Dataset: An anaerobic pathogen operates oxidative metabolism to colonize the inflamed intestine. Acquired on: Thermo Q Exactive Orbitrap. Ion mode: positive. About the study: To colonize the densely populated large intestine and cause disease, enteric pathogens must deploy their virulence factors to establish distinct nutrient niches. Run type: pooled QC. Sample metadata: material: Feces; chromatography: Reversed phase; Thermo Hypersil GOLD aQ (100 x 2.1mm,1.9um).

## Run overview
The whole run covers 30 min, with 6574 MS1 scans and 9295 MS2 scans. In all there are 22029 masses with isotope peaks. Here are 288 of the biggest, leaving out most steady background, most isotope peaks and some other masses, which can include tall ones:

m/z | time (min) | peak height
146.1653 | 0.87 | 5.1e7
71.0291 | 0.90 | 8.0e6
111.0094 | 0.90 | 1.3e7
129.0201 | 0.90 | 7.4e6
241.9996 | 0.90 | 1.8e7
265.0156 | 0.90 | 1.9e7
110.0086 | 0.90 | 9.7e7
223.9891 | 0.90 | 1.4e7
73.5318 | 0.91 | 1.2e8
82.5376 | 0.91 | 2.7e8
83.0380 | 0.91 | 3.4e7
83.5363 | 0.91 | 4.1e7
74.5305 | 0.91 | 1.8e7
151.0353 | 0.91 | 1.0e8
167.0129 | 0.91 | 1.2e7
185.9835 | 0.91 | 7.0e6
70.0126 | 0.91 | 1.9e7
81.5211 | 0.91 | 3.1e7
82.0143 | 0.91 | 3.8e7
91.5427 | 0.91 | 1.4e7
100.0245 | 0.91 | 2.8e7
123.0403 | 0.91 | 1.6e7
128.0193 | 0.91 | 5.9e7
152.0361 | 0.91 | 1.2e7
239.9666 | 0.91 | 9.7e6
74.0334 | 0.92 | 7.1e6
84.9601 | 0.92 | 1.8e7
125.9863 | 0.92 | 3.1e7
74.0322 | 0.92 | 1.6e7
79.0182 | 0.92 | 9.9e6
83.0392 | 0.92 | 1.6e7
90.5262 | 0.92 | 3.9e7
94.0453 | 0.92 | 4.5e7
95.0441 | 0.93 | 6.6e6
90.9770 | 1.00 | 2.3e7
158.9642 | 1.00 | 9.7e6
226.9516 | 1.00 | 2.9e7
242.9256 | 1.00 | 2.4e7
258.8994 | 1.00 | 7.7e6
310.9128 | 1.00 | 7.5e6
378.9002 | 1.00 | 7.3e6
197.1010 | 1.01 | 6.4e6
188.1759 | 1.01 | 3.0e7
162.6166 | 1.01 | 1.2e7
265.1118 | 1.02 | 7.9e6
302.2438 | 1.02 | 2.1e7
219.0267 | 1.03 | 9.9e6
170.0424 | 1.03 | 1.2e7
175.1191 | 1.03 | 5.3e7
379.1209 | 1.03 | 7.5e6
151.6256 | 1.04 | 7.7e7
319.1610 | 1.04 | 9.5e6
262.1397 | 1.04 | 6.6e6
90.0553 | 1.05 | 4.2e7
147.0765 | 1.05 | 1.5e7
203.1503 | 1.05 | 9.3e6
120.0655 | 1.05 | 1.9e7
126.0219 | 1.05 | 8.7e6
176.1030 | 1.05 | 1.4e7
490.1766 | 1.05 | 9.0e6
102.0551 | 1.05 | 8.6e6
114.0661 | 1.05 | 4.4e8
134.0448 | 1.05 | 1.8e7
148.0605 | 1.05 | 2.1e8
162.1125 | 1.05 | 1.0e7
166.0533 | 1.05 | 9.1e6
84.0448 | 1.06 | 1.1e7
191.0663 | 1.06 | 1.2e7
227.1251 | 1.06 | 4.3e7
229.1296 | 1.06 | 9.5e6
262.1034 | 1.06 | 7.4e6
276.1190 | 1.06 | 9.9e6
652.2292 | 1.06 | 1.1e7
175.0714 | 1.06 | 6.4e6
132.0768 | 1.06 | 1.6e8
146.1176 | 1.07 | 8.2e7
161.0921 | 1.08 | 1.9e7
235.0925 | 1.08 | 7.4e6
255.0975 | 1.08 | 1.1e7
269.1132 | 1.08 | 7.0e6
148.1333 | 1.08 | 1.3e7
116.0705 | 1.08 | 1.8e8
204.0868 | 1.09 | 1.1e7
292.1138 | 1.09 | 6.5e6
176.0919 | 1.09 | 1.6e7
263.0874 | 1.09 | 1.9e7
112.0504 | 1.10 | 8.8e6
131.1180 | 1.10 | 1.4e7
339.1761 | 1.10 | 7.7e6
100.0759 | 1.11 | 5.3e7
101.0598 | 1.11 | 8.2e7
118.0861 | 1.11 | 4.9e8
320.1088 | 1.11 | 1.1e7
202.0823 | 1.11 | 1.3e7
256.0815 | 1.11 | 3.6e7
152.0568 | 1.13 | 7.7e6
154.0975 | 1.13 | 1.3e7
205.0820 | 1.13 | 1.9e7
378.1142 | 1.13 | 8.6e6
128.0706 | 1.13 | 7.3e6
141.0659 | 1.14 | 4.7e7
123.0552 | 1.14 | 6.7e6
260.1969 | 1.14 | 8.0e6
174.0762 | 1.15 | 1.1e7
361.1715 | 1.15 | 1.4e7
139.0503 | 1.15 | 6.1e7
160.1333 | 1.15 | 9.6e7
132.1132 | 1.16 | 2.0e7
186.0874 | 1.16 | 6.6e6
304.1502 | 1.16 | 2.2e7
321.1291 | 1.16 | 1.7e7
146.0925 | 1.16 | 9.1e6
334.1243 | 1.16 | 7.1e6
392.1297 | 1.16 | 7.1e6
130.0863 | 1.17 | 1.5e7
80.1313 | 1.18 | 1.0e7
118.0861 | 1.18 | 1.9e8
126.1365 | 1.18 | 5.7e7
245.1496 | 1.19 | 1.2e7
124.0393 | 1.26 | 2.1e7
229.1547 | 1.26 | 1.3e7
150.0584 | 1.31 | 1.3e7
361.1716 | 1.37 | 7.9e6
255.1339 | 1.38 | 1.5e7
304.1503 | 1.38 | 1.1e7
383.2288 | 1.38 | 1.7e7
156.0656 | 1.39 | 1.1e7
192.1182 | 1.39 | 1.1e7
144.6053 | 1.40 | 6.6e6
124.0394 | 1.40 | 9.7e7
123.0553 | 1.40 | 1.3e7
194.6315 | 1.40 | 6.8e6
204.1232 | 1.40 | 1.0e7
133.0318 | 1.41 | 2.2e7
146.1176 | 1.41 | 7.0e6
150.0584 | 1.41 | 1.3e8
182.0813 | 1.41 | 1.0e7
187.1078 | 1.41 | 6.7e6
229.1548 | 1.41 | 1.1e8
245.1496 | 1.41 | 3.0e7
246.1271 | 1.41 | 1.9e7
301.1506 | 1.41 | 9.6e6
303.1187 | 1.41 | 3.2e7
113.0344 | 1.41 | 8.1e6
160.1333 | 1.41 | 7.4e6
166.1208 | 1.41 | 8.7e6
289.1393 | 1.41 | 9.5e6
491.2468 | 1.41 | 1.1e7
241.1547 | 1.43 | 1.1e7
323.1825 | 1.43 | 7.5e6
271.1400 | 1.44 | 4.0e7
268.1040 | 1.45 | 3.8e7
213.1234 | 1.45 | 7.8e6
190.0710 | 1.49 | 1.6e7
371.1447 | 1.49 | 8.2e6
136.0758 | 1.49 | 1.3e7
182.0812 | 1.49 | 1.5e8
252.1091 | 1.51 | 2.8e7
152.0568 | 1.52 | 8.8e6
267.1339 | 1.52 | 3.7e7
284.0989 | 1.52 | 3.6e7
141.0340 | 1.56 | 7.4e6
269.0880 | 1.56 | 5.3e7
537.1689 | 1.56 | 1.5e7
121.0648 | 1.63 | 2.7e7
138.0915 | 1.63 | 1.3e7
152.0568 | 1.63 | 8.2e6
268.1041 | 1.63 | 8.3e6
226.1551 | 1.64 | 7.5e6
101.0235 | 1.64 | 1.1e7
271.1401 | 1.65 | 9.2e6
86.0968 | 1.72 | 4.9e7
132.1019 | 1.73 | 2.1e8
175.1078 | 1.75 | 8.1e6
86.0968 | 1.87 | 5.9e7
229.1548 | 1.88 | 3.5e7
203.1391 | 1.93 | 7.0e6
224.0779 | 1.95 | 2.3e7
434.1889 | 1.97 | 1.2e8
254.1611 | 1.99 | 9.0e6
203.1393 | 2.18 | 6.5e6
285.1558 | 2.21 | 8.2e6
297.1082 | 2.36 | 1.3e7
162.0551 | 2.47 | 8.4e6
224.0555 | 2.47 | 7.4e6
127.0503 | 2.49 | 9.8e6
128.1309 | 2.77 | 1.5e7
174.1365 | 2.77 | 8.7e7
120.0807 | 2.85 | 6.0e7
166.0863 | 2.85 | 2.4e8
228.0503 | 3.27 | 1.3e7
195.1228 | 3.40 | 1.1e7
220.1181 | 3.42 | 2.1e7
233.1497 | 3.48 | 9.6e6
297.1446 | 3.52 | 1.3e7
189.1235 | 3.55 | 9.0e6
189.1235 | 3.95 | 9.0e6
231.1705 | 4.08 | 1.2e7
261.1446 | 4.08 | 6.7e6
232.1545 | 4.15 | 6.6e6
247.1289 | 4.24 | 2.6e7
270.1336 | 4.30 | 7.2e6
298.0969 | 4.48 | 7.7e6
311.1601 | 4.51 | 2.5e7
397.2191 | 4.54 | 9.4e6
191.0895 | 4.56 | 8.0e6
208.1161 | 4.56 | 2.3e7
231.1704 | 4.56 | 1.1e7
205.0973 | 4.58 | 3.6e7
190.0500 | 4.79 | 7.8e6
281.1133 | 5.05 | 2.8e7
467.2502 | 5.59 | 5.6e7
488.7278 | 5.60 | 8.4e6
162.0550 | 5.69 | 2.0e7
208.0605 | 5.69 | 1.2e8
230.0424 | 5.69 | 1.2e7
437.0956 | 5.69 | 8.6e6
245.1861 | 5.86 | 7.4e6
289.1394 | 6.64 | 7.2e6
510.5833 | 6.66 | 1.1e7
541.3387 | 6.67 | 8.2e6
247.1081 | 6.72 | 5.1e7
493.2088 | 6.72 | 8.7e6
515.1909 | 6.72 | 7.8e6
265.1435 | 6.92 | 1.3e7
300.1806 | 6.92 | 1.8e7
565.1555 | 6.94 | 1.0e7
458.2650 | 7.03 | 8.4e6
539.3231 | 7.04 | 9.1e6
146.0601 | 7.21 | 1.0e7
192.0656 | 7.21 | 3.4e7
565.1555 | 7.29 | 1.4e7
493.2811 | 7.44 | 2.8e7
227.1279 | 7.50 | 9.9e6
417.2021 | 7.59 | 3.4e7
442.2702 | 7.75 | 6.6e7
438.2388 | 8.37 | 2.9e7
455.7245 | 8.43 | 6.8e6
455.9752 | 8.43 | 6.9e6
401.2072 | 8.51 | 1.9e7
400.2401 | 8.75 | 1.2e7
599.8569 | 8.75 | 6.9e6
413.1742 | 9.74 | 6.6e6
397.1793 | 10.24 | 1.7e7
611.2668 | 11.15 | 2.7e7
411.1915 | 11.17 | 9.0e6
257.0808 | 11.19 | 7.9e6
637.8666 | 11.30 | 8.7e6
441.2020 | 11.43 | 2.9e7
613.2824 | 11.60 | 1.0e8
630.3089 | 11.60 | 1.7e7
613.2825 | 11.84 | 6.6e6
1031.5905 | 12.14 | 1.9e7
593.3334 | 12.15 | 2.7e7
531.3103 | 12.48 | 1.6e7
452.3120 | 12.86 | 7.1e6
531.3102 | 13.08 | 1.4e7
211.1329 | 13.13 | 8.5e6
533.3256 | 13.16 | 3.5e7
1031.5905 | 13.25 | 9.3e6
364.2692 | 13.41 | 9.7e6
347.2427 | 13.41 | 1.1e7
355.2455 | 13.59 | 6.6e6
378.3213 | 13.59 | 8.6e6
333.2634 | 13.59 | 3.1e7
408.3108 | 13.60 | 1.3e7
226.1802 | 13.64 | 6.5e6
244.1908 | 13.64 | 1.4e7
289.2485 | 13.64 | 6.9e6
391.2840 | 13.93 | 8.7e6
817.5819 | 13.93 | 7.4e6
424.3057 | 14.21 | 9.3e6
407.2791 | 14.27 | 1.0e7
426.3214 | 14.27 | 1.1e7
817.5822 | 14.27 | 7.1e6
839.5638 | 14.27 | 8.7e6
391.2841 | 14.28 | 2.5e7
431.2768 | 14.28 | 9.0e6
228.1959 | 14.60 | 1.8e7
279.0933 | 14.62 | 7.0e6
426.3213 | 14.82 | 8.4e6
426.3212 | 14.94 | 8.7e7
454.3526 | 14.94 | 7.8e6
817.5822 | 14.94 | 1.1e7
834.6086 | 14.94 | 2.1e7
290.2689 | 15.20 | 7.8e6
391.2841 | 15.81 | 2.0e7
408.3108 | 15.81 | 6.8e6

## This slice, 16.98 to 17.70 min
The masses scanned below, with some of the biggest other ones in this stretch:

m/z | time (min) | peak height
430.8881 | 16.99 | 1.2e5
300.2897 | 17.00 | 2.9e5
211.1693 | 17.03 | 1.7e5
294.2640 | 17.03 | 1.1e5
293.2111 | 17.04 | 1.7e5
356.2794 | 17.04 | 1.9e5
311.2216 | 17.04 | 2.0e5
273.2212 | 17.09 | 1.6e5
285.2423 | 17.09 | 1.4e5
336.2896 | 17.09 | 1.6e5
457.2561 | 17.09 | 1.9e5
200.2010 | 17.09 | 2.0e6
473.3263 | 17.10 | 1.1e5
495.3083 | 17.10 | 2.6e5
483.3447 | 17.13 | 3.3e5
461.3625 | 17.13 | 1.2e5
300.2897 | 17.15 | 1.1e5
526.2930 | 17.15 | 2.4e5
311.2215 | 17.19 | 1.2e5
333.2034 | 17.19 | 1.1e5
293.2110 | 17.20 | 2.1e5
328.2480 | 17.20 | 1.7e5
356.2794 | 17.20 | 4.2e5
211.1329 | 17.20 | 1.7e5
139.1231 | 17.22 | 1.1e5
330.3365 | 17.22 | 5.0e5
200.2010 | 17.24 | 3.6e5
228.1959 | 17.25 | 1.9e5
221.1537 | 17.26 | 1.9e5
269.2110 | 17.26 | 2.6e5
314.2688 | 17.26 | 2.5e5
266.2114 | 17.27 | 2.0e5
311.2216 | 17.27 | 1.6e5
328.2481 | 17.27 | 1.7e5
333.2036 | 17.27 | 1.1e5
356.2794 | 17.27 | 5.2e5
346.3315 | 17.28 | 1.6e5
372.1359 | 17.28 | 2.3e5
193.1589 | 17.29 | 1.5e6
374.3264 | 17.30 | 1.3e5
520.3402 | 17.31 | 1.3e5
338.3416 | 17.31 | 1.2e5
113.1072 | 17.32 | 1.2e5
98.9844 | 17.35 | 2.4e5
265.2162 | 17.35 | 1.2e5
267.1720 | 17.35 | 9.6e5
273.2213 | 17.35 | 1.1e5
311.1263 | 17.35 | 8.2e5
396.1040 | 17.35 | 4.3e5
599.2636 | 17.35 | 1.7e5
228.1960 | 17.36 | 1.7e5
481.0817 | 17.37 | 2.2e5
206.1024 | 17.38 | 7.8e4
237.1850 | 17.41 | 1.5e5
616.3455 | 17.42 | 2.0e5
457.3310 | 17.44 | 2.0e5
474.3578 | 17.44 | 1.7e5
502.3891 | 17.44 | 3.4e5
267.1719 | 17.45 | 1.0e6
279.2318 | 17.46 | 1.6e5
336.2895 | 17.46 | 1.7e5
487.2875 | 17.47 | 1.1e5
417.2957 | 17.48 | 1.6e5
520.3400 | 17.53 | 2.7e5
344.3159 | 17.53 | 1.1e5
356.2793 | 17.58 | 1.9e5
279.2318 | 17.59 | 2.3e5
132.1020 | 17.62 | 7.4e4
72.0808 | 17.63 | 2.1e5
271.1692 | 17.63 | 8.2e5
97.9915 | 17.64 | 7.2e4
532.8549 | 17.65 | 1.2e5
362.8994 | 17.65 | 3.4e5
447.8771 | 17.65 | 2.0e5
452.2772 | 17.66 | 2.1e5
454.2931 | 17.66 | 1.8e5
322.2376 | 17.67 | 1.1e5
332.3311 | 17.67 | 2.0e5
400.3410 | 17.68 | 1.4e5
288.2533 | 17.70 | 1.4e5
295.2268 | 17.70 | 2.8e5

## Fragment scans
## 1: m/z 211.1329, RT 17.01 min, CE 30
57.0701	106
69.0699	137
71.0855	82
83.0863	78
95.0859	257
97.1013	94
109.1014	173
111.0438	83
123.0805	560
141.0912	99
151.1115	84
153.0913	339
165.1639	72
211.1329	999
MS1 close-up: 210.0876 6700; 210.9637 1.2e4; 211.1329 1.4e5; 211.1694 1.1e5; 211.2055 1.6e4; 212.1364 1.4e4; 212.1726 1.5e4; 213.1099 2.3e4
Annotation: Composition C12H19O3+; not identified further. Estimated probability 1.00.
Fragment ions:
  57.0701 C4H9+
  69.0699 C5H9+
  71.0855 C5H11+
  83.0863 C6H11+
  95.0859 C7H11+
  97.1013 C7H13+
  109.1014 C8H13+
  111.0438 C6H7O2+
  123.0805 C8H11O+
  141.0912 C8H13O2+
  151.1115 C10H15O+
  153.0913 C9H13O2+
  211.1329 precursor

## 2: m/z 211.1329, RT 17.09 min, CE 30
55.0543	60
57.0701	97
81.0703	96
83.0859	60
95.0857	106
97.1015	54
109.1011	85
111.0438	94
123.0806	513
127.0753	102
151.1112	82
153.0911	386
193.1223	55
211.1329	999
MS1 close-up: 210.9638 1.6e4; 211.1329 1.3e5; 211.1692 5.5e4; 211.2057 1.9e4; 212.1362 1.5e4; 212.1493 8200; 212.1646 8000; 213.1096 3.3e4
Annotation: Composition C12H19O3+; not identified further. Estimated probability 0.99.
Fragment ions:
  55.0543 C4H7+
  57.0701 C4H9+
  81.0703 C6H9+
  83.0859 C6H11+
  95.0857 C7H11+
  97.1015 C7H13+
  109.1011 C8H13+
  111.0438 C6H7O2+
  123.0806 C8H11O+
  127.0753 C7H11O2+
  151.1112 C10H15O+
  153.0911 C9H13O2+
  193.1223 C12H17O2+
  211.1329 precursor

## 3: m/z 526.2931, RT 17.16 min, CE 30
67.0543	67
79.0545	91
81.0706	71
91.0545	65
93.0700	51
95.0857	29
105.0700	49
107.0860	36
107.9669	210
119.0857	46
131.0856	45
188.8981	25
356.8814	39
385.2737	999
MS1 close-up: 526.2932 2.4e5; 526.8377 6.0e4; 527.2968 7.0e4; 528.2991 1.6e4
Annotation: Level 3: LPE 22:6 | C27H44NO7P | [M+H]+.
Fragment ions:
  67.0543 C5H7+
  79.0545 C6H7+
  81.0706 C6H9+
  91.0545 C7H7+
  93.0700 C7H9+
  105.0700 C8H9+
  119.0857 C9H11+
  131.0856 C10H11+
  385.2737 C25H37O3+

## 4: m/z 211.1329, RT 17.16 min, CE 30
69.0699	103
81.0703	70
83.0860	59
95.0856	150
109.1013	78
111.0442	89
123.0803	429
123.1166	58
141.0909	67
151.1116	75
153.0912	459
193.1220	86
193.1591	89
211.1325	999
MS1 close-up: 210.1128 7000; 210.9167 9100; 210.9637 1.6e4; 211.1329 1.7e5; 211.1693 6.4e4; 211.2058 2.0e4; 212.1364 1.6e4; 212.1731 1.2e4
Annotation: Composition C12H19O3+; not identified further. Estimated probability 1.00.
Fragment ions:
  69.0699 C5H9+
  81.0703 C6H9+
  83.0860 C6H11+
  95.0856 C7H11+
  109.1013 C8H13+
  111.0442 C6H7O2+
  123.0803 C8H11O+
  123.1166 C9H15+
  141.0909 C8H13O2+
  151.1116 C10H15O+
  153.0912 C9H13O2+
  193.1220 C12H17O2+
  211.1325 precursor

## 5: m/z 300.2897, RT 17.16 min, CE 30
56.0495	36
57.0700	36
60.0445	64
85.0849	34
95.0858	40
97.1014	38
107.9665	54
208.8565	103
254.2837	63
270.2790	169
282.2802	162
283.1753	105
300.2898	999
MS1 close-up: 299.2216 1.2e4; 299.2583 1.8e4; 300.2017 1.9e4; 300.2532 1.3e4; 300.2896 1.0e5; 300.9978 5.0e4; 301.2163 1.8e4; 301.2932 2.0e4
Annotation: Composition C18H38NO2+; not identified further. Estimated probability 0.99.
Fragment ions:
  56.0495 C3H6N+
  57.0700 C4H9+
  60.0445 C2H6NO+
  95.0858 C7H11+
  97.1014 C7H13+
  254.2837 C17H36N+
  270.2790 C17H36NO+
  282.2802 C18H36NO+
  300.2898 precursor

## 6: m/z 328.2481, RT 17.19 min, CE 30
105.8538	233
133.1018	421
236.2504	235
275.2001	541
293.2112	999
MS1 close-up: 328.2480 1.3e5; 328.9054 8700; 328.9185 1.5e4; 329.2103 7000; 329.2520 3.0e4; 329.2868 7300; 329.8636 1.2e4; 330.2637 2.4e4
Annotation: Composition C18H34NO4+; not identified further. Estimated probability 0.90.
Fragment ions:
  133.1018 C10H13+
  275.2001 C18H27O2+
  293.2112 C18H29O3+
Ranked candidates for C18H30O4 [M+NH4]+:
  6-pentyl-5,15-dioxabicyclo[10.2.1]pentadecane-4,14-dione, CCCCCC1CCCCCC2CC(=O)C(CCC(=O)O1)O2: 0.15
  15,16-Dihydrosacrolide A, CCCCCC1OC(=O)CCCCCCCC(O)C=CC1=O: 0.07
  Auxin b, CCC(C)C1C=C(C(O)CC(=O)CC(=O)O)C(C(C)CC)C1: 0.04
  none of these: 0.74

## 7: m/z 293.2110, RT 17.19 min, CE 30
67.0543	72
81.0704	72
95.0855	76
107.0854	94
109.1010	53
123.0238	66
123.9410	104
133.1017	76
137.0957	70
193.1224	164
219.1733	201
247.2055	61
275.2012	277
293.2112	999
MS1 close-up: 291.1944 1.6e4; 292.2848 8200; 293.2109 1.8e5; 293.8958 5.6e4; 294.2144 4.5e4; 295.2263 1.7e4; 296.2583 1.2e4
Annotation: Elutes with scan 6, whose fragments include this mass, so it may be a piece broken off in the ion source. Without that clue: Composition C18H29O3+; not identified further. Estimated probability 0.99.
Fragment ions:
  67.0543 C5H7+
  81.0704 C6H9+
  95.0855 C7H11+
  107.0854 C8H11+
  109.1010 C8H13+
  133.1017 C10H13+
  137.0957 C9H13O+
  193.1224 C12H17O2+
  247.2055 C17H27O+
  275.2012 C18H27O2+
  293.2112 precursor

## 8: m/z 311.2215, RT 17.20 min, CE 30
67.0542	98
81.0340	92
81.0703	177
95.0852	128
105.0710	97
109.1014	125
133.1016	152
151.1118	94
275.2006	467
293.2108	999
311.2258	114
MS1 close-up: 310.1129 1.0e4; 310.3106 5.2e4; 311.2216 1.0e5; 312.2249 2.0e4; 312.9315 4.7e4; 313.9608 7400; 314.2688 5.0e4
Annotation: Comes out with scan 6, and the two masses fit one molecule, C18H30O4, as [M+NH4]+ there and [M+H]+ here. That would make the ion C18H31O4+.
Fragment ions:
  67.0542 C5H7+
  81.0340 C5H5O+
  81.0703 C6H9+
  95.0852 C7H11+
  109.1014 C8H13+
  133.1016 C10H13+
  151.1118 C10H15O+
  275.2006 C18H27O2+
  293.2108 C18H29O3+

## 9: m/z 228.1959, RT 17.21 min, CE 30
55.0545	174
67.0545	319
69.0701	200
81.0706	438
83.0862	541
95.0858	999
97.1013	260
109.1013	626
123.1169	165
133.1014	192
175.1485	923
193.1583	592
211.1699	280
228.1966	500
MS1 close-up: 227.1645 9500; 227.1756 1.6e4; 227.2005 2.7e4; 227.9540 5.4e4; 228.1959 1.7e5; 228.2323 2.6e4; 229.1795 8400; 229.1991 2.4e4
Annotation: Composition C13H26NO2+; not identified further. Estimated probability 1.00. Likely class: Fatty Acyls.
Fragment ions:
  55.0545 C4H7+
  67.0545 C5H7+
  69.0701 C5H9+
  81.0706 C6H9+
  83.0862 C6H11+
  95.0858 C7H11+
  97.1013 C7H13+
  109.1013 C8H13+
  123.1169 C9H15+
  133.1014 C10H13+
  175.1485 C13H19+
  193.1583 C13H21O+
  211.1699 C13H23O2+
  228.1966 precursor

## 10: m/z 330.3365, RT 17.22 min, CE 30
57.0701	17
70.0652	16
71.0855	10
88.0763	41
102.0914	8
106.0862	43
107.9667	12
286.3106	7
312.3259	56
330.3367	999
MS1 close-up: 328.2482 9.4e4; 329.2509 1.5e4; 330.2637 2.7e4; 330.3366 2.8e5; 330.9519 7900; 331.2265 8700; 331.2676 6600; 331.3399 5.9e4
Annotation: Composition C20H44NO2+; not identified further. Estimated probability 1.00.
Fragment ions:
  57.0701 C4H9+
  71.0855 C5H11+
  286.3106 C18H40NO+
  312.3259 C20H42NO+
  330.3367 precursor

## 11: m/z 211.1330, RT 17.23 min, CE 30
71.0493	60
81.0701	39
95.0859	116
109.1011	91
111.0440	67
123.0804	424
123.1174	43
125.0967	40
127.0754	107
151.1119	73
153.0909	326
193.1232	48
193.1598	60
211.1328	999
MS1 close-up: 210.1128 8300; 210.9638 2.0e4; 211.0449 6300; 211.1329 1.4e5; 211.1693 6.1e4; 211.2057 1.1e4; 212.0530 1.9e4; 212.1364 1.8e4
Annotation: Composition C12H19O3+; not identified further. Estimated probability 1.00.
Fragment ions:
  71.0493 C4H7O+
  81.0701 C6H9+
  95.0859 C7H11+
  109.1011 C8H13+
  111.0440 C6H7O2+
  123.0804 C8H11O+
  123.1174 C9H15+
  125.0967 C8H13O+
  127.0754 C7H11O2+
  151.1119 C10H15O+
  153.0909 C9H13O2+
  193.1232 C12H17O2+
  211.1328 precursor

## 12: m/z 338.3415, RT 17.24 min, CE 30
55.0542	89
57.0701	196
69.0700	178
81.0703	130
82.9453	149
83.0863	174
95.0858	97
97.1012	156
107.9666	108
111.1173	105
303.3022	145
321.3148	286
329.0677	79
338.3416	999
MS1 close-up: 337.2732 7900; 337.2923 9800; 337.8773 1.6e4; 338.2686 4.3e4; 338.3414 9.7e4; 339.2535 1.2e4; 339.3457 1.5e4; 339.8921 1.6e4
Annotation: Composition C22H44NO+; not identified further. Estimated probability 1.00.
Fragment ions:
  55.0542 C4H7+
  57.0701 C4H9+
  69.0700 C5H9+
  81.0703 C6H9+
  83.0863 C6H11+
  95.0858 C7H11+
  97.1012 C7H13+
  111.1173 C8H15+
  321.3148 C22H41O+
  338.3416 precursor

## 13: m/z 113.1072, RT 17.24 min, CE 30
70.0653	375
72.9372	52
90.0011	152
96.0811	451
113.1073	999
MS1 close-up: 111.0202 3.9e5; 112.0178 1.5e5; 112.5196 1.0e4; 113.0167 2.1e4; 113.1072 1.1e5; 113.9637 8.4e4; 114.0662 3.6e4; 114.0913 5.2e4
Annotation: Composition C6H13N2+; not identified further. Estimated probability 0.97.
Fragment ions:
  70.0653 C4H8N+
  96.0811 C6H10N+
  113.1073 precursor

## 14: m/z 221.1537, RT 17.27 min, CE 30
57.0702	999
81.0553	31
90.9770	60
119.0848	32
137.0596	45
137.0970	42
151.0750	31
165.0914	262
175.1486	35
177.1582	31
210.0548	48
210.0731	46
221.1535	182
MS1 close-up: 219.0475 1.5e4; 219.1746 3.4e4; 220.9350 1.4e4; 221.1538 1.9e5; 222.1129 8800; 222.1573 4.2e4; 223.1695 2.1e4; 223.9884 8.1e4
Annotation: Likely 2,6-Di-tert-butyl-1,4-benzoquinone, CC(C)(C)C1=CC(=O)C=C(C(C)(C)C)C1=O (C14H20O2, [M+H]+). Estimated probability 0.80. Likely class: Prenol lipids.
Fragment ions:
  57.0702 C4H9+
  137.0596 C8H9O2+
  137.0970 C9H13O+
  165.0914 C10H13O2+
  221.1535 precursor
Ranked candidates for C14H20O2 [M+H]+:
  2,6-Di-tert-butyl-1,4-benzoquinone, CC(C)(C)C1=CC(=O)C=C(C(C)(C)C)C1=O: 0.80
  CC(C)(C)C1=CC(=O)C(C(C)(C)C)=CC1=O: 0.08
  none of these: 0.12

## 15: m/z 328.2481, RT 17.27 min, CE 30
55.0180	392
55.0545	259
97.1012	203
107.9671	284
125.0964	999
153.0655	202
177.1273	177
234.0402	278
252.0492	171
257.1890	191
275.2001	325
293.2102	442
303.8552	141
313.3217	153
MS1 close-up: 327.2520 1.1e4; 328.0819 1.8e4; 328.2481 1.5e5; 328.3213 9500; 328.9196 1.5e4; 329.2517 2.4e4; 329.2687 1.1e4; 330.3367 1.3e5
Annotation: Likely formula C18H30O4 ([M+NH4]+, ion C18H34NO4+). Estimated probability 0.89.
Fragment ions:
  55.0180 C3H3O+
  55.0545 C4H7+
  97.1012 C7H13+
  125.0964 C8H13O+
  177.1273 C12H17O+
  275.2001 C18H27O2+

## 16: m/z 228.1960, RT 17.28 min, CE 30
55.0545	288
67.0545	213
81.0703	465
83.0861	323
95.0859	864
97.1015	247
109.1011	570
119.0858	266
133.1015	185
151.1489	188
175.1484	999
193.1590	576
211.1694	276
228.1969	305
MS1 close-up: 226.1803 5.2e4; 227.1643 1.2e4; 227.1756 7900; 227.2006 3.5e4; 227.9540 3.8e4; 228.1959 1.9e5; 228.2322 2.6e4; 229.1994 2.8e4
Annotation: Composition C13H26NO2+; not identified further. Estimated probability 1.00. Likely class: Fatty Acyls.
Fragment ions:
  55.0545 C4H7+
  67.0545 C5H7+
  81.0703 C6H9+
  83.0861 C6H11+
  95.0859 C7H11+
  97.1015 C7H13+
  109.1011 C8H13+
  119.0858 C9H11+
  133.1015 C10H13+
  151.1489 C11H19+
  175.1484 C13H19+
  193.1590 C13H21O+
  211.1694 C13H23O2+
  228.1969 precursor

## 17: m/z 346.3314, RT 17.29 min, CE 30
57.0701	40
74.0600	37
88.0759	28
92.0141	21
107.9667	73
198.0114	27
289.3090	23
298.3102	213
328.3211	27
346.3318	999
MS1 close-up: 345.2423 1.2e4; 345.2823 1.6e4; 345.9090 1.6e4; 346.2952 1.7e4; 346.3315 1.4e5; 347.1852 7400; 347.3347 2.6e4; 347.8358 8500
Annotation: Composition C20H44NO3+; not identified further. Estimated probability 0.96.
Fragment ions:
  57.0701 C4H9+
  74.0600 C3H8NO+
  88.0759 C4H10NO+
  298.3102 C19H40NO+
  328.3211 C20H42NO2+
  346.3318 precursor

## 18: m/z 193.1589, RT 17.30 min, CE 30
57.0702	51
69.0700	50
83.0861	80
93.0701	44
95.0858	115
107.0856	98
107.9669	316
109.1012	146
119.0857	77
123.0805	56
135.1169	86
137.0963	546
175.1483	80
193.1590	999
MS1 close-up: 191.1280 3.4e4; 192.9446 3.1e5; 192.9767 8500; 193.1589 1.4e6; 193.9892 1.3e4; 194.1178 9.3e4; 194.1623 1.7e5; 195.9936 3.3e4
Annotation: Composition C13H21O+; not identified further. Estimated probability 1.00.
Fragment ions:
  57.0702 C4H9+
  69.0700 C5H9+
  83.0861 C6H11+
  93.0701 C7H9+
  95.0858 C7H11+
  107.0856 C8H11+
  109.1012 C8H13+
  119.0857 C9H11+
  123.0805 C8H11O+
  135.1169 C10H15+
  137.0963 C9H13O+
  175.1483 C13H19+
  193.1590 precursor

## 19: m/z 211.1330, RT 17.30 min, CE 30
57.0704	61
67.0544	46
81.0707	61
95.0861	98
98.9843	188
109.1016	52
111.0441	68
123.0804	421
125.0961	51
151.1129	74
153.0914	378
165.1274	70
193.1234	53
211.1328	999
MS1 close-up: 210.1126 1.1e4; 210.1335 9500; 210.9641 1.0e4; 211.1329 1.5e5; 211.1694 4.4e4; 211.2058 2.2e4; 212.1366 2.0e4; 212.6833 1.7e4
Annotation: Composition C12H19O3+; not identified further. Estimated probability 0.99.
Fragment ions:
  57.0704 C4H9+
  67.0544 C5H7+
  81.0707 C6H9+
  95.0861 C7H11+
  109.1016 C8H13+
  111.0441 C6H7O2+
  123.0804 C8H11O+
  125.0961 C8H13O+
  153.0914 C9H13O2+
  165.1274 C11H17O+
  193.1234 C12H17O2+
  211.1328 precursor

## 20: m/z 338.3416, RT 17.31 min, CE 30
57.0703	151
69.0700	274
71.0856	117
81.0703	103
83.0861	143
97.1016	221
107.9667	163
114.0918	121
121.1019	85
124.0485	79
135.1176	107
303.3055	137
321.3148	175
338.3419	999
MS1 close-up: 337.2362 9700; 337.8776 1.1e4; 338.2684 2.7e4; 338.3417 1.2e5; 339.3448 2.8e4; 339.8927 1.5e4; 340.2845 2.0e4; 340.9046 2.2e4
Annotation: [M+H]+ of FA 22:1 amide, C22H43NO. Estimated probability 0.93.
Fragment ions:
  57.0703 C4H9+
  69.0700 C5H9+
  71.0856 C5H11+
  81.0703 C6H9+
  83.0861 C6H11+
  97.1016 C7H13+
  114.0918 C6H12NO+
  121.1019 C9H13+
  135.1176 C10H15+
  303.3055 C22H39+
  321.3148 C22H41O+
  338.3419 precursor

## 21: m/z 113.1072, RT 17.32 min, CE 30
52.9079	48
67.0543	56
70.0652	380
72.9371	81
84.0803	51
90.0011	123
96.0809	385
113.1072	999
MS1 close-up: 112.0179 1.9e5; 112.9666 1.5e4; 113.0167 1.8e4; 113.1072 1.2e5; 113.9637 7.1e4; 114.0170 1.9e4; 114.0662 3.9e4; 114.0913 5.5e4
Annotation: Likely formula C6H12N2 ([M+H]+, ion C6H13N2+). Estimated probability 0.90.
Fragment ions:
  67.0543 C5H7+
  70.0652 C4H8N+
  84.0803 C5H10N+
  96.0809 C6H10N+
  113.1072 precursor

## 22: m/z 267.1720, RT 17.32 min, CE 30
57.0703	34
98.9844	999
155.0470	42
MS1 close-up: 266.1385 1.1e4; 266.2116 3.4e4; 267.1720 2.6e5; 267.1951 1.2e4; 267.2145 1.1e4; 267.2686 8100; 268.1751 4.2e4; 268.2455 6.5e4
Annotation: C12H27O4P, seen as [M+H]+; assigned to Tributyl phosphate, CCCCOP(=O)(OCCCC)OCCCC. Estimated probability 0.91. Likely class: Organic phosphoric acids and derivatives.
Fragment ions:
  98.9844 H4O4P+
  155.0470 C4H12O4P+
Ranked candidates for C12H27O4P [M+H]+:
  Tributyl phosphate, CCCCOP(=O)(OCCCC)OCCCC: 0.91
  none of these: 0.09

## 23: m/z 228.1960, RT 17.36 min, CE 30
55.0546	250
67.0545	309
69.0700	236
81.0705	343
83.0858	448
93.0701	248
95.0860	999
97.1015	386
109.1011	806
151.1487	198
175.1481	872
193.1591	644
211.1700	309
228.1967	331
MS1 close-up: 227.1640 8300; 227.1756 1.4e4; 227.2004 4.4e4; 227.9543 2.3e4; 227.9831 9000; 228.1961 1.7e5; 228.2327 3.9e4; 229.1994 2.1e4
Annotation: Composition C13H26NO2+; not identified further. Estimated probability 1.00. Likely class: Fatty Acyls.
Fragment ions:
  55.0546 C4H7+
  67.0545 C5H7+
  69.0700 C5H9+
  81.0705 C6H9+
  83.0858 C6H11+
  93.0701 C7H9+
  95.0860 C7H11+
  97.1015 C7H13+
  109.1011 C8H13+
  151.1487 C11H19+
  175.1481 C13H19+
  193.1591 C13H21O+
  211.1700 C13H23O2+
  228.1967 precursor

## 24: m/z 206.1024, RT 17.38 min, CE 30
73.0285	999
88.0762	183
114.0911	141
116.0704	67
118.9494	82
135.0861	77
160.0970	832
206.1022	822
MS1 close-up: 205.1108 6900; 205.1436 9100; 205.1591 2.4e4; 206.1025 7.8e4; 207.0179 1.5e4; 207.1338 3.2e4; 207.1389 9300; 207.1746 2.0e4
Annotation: Likely formula C8H15NO5 ([M+H]+, ion C8H16NO5+). Estimated probability 0.89. Likely class: Carboxylic acids and derivatives.
Fragment ions:
  73.0285 C3H5O2+
  88.0762 C4H10NO+
  114.0911 C6H12NO+
  116.0704 C5H10NO2+
  160.0970 C7H14NO3+
  206.1022 precursor
Ranked candidates for C8H15NO5 [M+H]+:
  O=COCCN(CCO)CCOC=O (in silico): 0.12
  none of these: 0.88

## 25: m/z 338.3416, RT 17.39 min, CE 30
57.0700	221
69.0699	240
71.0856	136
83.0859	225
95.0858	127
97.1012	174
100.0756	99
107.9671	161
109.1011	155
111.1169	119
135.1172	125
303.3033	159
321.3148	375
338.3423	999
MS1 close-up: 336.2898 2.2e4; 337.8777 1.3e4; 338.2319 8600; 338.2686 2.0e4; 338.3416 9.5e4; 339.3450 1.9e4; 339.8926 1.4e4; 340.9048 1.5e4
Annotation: Composition C22H44NO+; not identified further. Estimated probability 1.00.
Fragment ions:
  57.0700 C4H9+
  69.0699 C5H9+
  71.0856 C5H11+
  83.0859 C6H11+
  95.0858 C7H11+
  97.1012 C7H13+
  100.0756 C5H10NO+
  109.1011 C8H13+
  111.1169 C8H15+
  135.1172 C10H15+
  321.3148 C22H41O+
  338.3423 precursor

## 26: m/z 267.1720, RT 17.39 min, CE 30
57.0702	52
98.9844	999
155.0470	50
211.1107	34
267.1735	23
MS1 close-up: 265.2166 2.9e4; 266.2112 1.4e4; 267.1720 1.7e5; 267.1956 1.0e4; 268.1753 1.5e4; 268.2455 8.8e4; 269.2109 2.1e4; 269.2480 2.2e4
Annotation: C12H27O4P, seen as [M+H]+; assigned to Tributyl phosphate, CCCCOP(=O)(OCCCC)OCCCC. Estimated probability 0.91. Likely class: Organic phosphoric acids and derivatives.
Fragment ions:
  57.0702 C4H9+
  98.9844 H4O4P+
  155.0470 C4H12O4P+
  267.1735 precursor
Ranked candidates for C12H27O4P [M+H]+:
  Tributyl phosphate, CCCCOP(=O)(OCCCC)OCCCC: 0.91
  none of these: 0.09

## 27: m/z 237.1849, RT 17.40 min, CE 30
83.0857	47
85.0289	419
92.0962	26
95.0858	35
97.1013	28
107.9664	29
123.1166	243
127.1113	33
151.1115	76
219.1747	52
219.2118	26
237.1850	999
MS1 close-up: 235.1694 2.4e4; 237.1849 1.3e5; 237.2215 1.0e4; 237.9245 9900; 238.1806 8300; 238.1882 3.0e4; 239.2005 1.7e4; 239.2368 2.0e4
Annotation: Composition C15H25O2+; not identified further. Estimated probability 0.99.
Fragment ions:
  83.0857 C6H11+
  85.0289 C4H5O2+
  95.0858 C7H11+
  97.1013 C7H13+
  123.1166 C9H15+
  127.1113 C8H15O+
  151.1115 C10H15O+
  219.1747 C15H23O+
  237.1850 precursor

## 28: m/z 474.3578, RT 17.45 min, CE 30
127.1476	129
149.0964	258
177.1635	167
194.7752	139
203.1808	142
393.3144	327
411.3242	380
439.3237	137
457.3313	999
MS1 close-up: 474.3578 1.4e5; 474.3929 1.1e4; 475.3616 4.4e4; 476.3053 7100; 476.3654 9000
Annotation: Likely formula C29H44O4 ([M+NH4]+, ion C29H48NO4+). Estimated probability 0.96.
Fragment ions:
  127.1476 C9H19+
  149.0964 C10H13O+
  177.1635 C13H21+
  393.3144 C28H41O+
  457.3313 C29H45O4+

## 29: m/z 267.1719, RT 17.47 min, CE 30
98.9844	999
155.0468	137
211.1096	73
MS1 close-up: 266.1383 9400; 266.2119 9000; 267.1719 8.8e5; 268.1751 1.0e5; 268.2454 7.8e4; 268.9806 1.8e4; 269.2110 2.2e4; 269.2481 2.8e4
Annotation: C12H27O4P, seen as [M+H]+; assigned to Tributyl phosphate, CCCCOP(=O)(OCCCC)OCCCC. Estimated probability 0.92. Likely class: Organic phosphoric acids and derivatives.
Fragment ions:
  98.9844 H4O4P+
  155.0468 C4H12O4P+
  211.1096 C8H20O4P+
Ranked candidates for C12H27O4P [M+H]+:
  Tributyl phosphate, CCCCOP(=O)(OCCCC)OCCCC: 0.92
  none of these: 0.08

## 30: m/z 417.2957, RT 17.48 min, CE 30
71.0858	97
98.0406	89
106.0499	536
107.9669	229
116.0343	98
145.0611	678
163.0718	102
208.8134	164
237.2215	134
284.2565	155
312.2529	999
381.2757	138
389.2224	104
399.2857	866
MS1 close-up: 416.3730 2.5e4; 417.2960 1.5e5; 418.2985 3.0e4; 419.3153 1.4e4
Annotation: Likely formula C21H40N2O6 ([M+H]+, ion C21H41N2O6+). Estimated probability 0.94. Likely class: Carboxylic acids and derivatives.
Fragment ions:
  71.0858 C5H11+
  106.0499 C3H8NO3+
  116.0343 C4H6NO3+
  145.0611 C5H9N2O3+
  163.0718 C5H11N2O4+
  237.2215 C16H29O+
  312.2529 C18H34NO3+
  381.2757 C21H37N2O4+
  399.2857 C21H39N2O5+
Ranked candidates for C21H40N2O6 [M+H]+:
  CCCCCCCCCCCCCC(O)CC(=O)NCC(=O)NC(CO)C(=O)O (in silico): 0.20
  CC(C)CCCCCCCCCCC(O)CC(=O)NCC(=O)NC(CO)C(=O)O (in silico): 0.04
  none of these: 0.76

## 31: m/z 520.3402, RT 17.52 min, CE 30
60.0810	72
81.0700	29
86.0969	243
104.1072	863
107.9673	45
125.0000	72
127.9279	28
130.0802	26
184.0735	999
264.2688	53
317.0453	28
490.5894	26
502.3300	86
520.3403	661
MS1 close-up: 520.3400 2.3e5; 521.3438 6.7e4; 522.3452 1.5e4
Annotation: Lipid: LPC 18:2 (C26H50NO7P, [M+H]+).
Fragment ions:
  60.0810 C3H10N+
  86.0969 C5H12N+
  104.1072 C5H14NO+
  125.0000 C2H6O4P+
  184.0735 C5H15NO4P+
  264.2688 C18H34N+
  502.3300 C26H49NO6P+
  520.3403 precursor

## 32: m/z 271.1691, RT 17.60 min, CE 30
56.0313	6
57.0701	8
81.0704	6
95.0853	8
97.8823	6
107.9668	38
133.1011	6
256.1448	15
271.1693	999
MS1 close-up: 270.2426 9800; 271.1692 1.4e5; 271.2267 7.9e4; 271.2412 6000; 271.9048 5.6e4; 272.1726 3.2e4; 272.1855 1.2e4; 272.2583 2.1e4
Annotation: Tentative composition C18H23O2+. The call may need more than this one scan.

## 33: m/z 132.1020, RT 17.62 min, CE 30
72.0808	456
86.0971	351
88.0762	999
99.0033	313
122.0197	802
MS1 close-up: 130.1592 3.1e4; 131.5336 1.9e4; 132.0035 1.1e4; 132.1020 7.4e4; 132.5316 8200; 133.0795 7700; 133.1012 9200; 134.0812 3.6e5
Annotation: Composition C6H14NO2+; not identified further. Estimated probability 0.99.
Fragment ions:
  72.0808 C4H10N+
  86.0971 C5H12N+
  88.0762 C4H10NO+

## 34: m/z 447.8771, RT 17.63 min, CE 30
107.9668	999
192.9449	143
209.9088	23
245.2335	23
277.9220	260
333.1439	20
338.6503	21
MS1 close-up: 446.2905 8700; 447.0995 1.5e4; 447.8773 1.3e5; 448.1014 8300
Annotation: Probably not a sample metabolite as such: salt cluster ion, N5O15Na6+. Estimated probability 0.84.

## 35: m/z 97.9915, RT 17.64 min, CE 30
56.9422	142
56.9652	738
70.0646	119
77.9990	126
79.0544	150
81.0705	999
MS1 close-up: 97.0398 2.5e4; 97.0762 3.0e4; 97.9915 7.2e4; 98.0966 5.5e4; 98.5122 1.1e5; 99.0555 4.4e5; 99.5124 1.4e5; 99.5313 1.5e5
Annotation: No confident match or formula. The spectrum may be mixed.

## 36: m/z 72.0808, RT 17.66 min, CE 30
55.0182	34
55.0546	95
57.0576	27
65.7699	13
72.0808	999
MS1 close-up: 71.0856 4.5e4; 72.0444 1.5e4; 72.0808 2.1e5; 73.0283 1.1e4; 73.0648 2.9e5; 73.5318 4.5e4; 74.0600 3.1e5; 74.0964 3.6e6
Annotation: Composition C4H10N+; not identified further. May be an in-source fragment. Estimated probability 1.00.
Fragment ions:
  55.0546 C4H7+
  72.0808 precursor

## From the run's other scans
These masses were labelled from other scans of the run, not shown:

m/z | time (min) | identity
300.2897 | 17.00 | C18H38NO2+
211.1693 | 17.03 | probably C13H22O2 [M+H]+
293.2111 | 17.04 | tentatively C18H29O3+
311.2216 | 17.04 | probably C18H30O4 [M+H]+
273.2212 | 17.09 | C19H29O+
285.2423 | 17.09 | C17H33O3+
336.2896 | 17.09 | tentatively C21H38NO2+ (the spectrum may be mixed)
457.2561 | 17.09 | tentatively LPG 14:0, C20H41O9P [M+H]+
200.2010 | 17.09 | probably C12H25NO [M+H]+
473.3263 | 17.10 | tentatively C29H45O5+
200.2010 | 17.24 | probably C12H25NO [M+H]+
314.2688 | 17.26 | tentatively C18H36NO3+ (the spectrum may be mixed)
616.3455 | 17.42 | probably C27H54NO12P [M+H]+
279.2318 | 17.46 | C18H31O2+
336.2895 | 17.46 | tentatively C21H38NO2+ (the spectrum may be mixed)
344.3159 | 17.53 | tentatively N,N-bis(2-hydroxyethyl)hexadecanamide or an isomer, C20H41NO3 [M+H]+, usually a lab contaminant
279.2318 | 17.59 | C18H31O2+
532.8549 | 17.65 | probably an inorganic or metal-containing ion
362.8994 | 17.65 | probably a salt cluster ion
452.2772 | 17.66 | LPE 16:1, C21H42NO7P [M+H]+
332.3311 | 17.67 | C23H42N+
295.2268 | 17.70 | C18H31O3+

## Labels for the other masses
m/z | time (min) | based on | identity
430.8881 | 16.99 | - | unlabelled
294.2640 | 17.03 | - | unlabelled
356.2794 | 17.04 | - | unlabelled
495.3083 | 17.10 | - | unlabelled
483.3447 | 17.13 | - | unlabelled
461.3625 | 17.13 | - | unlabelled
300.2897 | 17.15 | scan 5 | C18H38NO2+
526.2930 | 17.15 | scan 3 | LPE 22:6, C27H44NO7P [M+H]+
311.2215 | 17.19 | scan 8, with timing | probably [M+H]+ of the molecule that gives 328.2480 (C18H30O4)
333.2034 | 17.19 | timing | probably [M+Na]+ of the molecule that gives 328.2480 (C18H30O4)
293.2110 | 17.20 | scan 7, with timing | C18H29O3+, probably an in-source fragment of the molecule that gives 328.2480 (C18H30O4)
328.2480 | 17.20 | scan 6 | C18H34NO4+, which with 311.2215, 333.2034 and 293.2110 fits [M+NH4]+ of C18H30O4
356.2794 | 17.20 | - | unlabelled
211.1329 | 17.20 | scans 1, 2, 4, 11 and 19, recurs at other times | C12H19O3+ (perhaps background, or a peak's tail)
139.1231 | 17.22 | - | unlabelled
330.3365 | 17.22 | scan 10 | C20H44NO2+
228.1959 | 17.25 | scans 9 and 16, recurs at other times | C13H26NO2+ (perhaps background, or a peak's tail)
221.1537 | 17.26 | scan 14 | likely 2,6-Di-tert-butyl-1,4-benzoquinone, C14H20O2 [M+H]+, usually a lab contaminant
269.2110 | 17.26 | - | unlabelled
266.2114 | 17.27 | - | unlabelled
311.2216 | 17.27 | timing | probably [M+H]+ of the molecule that gives 328.2481 (C18H30O4)
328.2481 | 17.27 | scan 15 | probably C18H30O4 [M+NH4]+
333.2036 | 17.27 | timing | probably [M+Na]+ of the molecule that gives 328.2481 (C18H30O4)
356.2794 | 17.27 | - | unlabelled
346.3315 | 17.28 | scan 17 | C20H44NO3+
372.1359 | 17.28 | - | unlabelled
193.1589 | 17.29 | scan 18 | C13H21O+
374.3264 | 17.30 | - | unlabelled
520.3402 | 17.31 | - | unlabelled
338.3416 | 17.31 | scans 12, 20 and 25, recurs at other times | FA 22:1 amide, C22H43NO [M+H]+, usually a lab contaminant (perhaps background, or a peak's tail)
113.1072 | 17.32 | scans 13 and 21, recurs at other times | probably C6H12N2 [M+H]+ (perhaps background, or a peak's tail)
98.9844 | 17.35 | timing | probably an in-source fragment of the molecule that gives 267.1720 (Tributyl phosphate), usually a lab contaminant
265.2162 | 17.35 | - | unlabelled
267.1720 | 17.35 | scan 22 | Tributyl phosphate, C12H27O4P [M+H]+, usually a lab contaminant
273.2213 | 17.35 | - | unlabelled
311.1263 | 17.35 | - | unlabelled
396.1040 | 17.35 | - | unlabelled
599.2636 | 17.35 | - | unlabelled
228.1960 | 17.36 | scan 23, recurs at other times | C13H26NO2+ (perhaps background, or a peak's tail)
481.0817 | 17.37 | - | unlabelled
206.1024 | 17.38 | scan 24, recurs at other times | probably C8H15NO5 [M+H]+ (perhaps background, or a peak's tail)
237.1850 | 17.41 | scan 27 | C15H25O2+
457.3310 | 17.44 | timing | probably [M+H]+ of the molecule that gives 474.3578 (C29H44O4)
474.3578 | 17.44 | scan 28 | probably C29H44O4 [M+NH4]+
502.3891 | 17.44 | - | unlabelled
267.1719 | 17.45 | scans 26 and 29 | Tributyl phosphate, C12H27O4P [M+H]+, usually a lab contaminant
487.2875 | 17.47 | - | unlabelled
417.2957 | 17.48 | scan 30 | probably C21H40N2O6 [M+H]+
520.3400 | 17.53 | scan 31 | LPC 18:2, C26H50NO7P [M+H]+
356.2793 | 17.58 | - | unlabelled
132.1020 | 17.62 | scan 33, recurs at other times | C6H14NO2+ (perhaps background, or a peak's tail)
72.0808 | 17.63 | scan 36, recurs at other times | C4H10N+ (perhaps background, or a peak's tail)
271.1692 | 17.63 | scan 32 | tentatively C18H23O2+
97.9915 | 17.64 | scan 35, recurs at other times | unlabelled (perhaps background, or a peak's tail)
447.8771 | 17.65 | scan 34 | probably a salt cluster ion
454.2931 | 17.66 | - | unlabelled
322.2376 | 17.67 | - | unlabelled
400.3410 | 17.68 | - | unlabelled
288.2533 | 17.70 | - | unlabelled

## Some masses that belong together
- At 17.20 min, 4 masses probably come from one molecule, C18H30O4: 328.2480 [M+NH4]+, 311.2215 [M+H]+, 333.2034 [M+Na]+ and 293.2110 fragment.
- At 17.27 min, 3 masses probably come from one molecule, C18H30O4: 328.2481 [M+NH4]+, 311.2216 [M+H]+ and 333.2036 [M+Na]+.
- At 17.35 min, 2 masses probably come from one molecule, Tributyl phosphate (C12H27O4P), usually a lab contaminant: 267.1720 [M+H]+ and 98.9844 fragment.
- At 17.44 min, 2 masses probably come from one molecule, C29H44O4: 474.3578 [M+NH4]+ and 457.3310 [M+H]+.